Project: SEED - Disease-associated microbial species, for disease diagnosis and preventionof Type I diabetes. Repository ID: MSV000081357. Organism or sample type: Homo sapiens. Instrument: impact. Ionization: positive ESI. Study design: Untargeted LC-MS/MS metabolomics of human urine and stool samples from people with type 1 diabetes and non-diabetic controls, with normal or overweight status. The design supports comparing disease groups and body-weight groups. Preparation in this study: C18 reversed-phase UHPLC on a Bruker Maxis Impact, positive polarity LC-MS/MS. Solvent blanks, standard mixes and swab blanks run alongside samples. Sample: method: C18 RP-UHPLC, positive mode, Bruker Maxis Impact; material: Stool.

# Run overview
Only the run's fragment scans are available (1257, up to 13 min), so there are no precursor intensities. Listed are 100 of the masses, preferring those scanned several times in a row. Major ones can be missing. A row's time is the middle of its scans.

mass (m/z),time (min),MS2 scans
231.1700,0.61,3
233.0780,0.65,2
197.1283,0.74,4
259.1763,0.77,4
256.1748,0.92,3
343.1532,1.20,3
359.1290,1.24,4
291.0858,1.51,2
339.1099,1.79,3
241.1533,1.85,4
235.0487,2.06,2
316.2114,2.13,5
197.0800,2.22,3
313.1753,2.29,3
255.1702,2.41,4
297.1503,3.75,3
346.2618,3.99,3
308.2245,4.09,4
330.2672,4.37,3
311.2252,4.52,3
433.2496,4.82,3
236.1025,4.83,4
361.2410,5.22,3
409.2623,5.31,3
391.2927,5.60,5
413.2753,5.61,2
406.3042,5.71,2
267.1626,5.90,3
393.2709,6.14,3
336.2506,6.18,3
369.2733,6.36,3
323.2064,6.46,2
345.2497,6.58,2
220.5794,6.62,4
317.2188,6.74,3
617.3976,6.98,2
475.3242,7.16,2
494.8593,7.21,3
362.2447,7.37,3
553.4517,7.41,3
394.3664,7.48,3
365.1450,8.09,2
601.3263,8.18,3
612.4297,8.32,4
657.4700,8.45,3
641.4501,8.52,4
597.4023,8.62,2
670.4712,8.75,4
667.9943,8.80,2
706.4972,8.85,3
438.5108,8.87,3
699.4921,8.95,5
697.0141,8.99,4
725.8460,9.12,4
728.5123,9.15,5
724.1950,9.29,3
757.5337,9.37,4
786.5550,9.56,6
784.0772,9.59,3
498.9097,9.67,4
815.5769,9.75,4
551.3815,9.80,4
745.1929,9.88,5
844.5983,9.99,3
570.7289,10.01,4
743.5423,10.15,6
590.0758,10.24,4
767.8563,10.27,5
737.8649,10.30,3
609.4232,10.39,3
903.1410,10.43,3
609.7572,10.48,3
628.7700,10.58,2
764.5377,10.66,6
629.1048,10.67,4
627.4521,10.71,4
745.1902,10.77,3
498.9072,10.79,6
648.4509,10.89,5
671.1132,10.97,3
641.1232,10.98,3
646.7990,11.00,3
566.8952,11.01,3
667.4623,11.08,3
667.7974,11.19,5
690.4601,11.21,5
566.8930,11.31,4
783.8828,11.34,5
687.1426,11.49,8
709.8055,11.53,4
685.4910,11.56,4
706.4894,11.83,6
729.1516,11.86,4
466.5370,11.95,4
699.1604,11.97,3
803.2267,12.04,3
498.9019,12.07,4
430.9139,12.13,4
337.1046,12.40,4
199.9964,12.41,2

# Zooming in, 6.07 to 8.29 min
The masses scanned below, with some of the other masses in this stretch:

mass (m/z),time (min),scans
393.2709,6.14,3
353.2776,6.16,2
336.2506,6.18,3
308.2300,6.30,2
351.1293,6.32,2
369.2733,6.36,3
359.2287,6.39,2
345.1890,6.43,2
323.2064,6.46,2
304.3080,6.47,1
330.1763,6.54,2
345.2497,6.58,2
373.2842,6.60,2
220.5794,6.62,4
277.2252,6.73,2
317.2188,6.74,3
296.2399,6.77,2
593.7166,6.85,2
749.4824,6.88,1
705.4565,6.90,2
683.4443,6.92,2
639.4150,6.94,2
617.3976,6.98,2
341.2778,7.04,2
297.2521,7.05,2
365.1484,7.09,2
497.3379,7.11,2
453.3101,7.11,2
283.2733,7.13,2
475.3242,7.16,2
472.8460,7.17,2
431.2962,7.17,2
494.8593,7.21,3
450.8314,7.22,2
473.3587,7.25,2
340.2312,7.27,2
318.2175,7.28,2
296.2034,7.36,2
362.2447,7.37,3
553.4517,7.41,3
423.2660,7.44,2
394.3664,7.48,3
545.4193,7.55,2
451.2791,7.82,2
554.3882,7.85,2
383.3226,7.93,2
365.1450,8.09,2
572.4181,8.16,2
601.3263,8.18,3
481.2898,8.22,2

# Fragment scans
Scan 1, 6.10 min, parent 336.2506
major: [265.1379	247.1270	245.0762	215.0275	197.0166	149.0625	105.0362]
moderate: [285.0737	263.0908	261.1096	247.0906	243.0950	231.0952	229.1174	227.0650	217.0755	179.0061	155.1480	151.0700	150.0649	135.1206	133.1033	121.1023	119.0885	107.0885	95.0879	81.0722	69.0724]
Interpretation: Best ion formula, uncertain: C20H34NO3+. A better scan would help confirm this. Much of the strong signal is not assigned to this ion.

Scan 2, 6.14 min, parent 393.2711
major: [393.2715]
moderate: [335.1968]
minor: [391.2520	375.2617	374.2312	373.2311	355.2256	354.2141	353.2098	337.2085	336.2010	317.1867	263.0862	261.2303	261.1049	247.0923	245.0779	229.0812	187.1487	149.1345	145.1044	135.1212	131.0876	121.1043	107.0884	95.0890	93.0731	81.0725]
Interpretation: Neutral losses: H2O to 375.2617, C5H8O4 to 261.2303. Formula: undetermined. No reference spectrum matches.

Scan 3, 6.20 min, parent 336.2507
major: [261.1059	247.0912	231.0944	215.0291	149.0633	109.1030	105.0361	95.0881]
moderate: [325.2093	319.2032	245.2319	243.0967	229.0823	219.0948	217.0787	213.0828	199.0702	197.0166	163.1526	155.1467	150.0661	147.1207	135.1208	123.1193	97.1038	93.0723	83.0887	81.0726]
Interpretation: Best ion formula, uncertain: C20H34NO3+. A better scan would help confirm this. Much of the strong signal is not assigned to this ion.

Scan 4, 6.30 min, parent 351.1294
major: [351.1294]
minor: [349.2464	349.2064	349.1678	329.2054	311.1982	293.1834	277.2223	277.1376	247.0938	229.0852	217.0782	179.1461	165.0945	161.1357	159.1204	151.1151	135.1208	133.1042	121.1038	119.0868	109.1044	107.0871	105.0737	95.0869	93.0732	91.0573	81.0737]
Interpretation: Low-mass fragments fit 107.0871 C8H11+, 95.0869 C7H11+. Formula: undetermined. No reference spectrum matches.

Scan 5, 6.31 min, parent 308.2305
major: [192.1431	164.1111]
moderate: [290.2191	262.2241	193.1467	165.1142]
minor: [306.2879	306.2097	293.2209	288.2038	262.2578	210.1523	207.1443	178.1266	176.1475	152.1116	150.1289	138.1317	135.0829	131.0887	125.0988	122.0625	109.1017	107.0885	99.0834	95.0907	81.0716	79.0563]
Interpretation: Neutral losses: H2O to 290.2191, CH2O2 to 262.2241. Formula: undetermined. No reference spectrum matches.

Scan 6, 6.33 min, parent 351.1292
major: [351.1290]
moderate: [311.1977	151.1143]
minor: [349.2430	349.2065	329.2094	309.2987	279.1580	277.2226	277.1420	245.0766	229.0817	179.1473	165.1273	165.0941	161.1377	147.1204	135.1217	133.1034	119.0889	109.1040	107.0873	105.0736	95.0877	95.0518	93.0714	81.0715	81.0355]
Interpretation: Low-mass fragments fit 107.0873 C8H11+, 93.0714 C7H9+, 81.0715 C6H9+. Formula: undetermined. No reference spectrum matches.

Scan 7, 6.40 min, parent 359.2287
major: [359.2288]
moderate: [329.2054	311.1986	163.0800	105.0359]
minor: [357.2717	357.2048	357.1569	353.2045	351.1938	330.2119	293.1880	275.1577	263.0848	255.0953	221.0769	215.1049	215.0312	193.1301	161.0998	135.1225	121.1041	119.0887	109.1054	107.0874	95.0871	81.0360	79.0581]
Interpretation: Low-mass fragments fit 107.0874 C8H11+, 95.0871 C7H11+. Formula: undetermined. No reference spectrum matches.

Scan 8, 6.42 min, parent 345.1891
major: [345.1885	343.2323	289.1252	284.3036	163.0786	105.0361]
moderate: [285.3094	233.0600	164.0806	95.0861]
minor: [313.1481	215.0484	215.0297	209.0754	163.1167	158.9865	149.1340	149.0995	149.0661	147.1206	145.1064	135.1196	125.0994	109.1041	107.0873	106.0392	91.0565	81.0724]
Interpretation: Neutral losses: C4H8 to 289.1252. Low-mass fragments fit 149.1340 C11H17+, 107.0873 C8H11+, 95.0861 C7H11+. Formula: undetermined. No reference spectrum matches.

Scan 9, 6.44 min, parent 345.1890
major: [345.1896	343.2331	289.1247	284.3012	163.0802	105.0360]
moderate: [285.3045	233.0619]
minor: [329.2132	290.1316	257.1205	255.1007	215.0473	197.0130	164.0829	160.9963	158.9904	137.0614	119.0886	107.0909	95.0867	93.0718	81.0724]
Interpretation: Neutral losses: C4H8 to 289.1247. Low-mass fragments fit 95.0867 C7H11+, 93.0718 C7H9+. Formula: undetermined. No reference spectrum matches.

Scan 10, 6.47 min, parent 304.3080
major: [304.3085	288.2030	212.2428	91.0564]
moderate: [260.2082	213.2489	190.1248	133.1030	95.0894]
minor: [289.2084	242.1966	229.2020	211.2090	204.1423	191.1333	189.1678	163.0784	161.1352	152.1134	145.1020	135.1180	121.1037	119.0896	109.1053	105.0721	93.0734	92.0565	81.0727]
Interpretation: Formula: undetermined. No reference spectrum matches.

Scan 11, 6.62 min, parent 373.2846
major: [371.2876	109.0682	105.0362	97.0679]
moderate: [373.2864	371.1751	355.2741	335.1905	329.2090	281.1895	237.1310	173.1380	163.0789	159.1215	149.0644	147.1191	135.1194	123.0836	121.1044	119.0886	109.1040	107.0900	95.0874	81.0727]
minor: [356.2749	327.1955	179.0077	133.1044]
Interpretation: Best ion formula, uncertain: C23H37N2O2+. Much of the strong signal is not assigned to this ion.

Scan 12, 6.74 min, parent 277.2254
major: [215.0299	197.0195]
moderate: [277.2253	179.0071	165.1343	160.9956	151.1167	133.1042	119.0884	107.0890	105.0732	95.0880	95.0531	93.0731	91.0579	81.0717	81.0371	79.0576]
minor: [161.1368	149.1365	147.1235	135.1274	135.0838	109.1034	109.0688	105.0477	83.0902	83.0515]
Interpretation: Low-mass fragments fit 147.1235 C5H15N4O+, 81.0717 C6H9+. Formula: undetermined. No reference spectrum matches.

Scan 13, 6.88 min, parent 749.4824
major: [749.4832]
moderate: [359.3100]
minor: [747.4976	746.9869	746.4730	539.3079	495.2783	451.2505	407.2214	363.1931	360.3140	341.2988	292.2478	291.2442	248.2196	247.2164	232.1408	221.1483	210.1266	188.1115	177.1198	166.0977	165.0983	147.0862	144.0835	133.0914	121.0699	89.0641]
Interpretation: Formula: undetermined. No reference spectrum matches.

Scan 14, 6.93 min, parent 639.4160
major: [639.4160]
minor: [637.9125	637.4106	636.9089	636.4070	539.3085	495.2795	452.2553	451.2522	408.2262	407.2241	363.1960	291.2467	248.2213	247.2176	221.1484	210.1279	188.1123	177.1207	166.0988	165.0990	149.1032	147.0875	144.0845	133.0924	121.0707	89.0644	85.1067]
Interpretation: Best ion formula, uncertain: C33H60NaO10+. This ion alone may not settle the call.

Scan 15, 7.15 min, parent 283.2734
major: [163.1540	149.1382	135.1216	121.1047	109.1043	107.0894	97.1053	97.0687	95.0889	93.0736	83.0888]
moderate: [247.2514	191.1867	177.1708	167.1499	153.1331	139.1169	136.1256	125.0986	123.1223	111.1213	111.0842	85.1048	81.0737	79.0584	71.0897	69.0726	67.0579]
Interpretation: Neutral losses: 2 H2O to 247.2514. Formula: undetermined. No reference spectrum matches.

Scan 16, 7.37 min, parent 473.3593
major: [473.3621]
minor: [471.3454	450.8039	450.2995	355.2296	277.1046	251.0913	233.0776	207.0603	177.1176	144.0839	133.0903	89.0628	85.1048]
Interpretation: Best ion formula, uncertain: C30H49O4+. A better scan would help confirm this.

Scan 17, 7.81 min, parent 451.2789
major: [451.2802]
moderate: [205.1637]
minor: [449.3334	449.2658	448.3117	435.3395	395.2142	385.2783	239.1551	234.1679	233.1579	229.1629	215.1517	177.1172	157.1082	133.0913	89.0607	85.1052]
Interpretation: Neutral losses: C4H8 to 395.2142. Low-mass fragments fit 89.0607 C4H9O2+. Formula: undetermined. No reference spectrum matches.

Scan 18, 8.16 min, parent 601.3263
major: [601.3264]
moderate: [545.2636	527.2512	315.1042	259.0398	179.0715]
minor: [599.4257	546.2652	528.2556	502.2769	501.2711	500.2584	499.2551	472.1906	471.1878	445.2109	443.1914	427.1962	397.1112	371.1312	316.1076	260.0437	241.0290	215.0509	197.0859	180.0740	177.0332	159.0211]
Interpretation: Neutral losses: C4H8 to 545.2636. Tentative formulas, best first: C30H49O12+, score 0.08. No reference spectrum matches.

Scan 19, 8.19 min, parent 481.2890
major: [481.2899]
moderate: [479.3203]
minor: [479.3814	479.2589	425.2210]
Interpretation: Best ion formula, uncertain: C32H37N2O2+. A better scan would help confirm this.

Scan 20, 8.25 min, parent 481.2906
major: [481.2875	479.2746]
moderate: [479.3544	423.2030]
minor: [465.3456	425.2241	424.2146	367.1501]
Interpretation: Ion C32H37N2O2+, likely [M+H]+ of C32H36N2O2; structure open.

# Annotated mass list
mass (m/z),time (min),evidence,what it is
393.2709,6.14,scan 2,not assigned
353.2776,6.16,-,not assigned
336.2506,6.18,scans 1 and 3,tentatively C20H34NO3+ (the spectrum may be mixed)
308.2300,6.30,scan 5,not assigned
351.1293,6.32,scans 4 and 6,not assigned
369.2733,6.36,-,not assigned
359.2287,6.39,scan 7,not assigned
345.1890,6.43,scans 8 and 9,not assigned
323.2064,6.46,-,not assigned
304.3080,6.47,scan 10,not assigned
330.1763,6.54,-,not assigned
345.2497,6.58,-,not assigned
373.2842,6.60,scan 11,tentatively C23H37N2O2+ (the spectrum may be mixed)
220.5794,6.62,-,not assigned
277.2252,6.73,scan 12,not assigned
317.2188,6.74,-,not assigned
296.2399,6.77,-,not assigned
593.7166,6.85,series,"likely an ethoxylated polymer, one of a series with steps of C2H4O"
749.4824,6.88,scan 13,not assigned
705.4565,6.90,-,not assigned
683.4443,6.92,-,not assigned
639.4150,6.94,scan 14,tentatively C33H60NaO10+
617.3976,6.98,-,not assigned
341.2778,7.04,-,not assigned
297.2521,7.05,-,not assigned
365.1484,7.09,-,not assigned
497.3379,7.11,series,"likely an ethoxylated polymer, one of a series with steps of C2H4O"
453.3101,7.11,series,"likely an ethoxylated polymer, one of a series with steps of C2H4O"
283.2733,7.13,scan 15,not assigned
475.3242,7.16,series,"likely an ethoxylated polymer, one of a series with steps of C2H4O"
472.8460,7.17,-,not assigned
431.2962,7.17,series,"likely an ethoxylated polymer, one of a series with steps of C2H4O"
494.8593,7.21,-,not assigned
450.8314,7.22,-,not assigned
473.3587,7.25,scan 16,tentatively C30H49O4+
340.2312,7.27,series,"likely an ethoxylated polymer, one of a series with steps of C2H4O"
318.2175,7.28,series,"likely an ethoxylated polymer, one of a series with steps of C2H4O"
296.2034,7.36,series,"likely an ethoxylated polymer, one of a series with steps of C2H4O"
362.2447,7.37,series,"likely an ethoxylated polymer, one of a series with steps of C2H4O"
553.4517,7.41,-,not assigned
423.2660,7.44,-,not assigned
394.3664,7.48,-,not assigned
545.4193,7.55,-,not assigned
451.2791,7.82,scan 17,not assigned
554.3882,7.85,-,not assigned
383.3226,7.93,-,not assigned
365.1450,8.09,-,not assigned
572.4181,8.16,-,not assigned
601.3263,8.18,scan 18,not assigned
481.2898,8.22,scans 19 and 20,probably C32H36N2O2 [M+H]+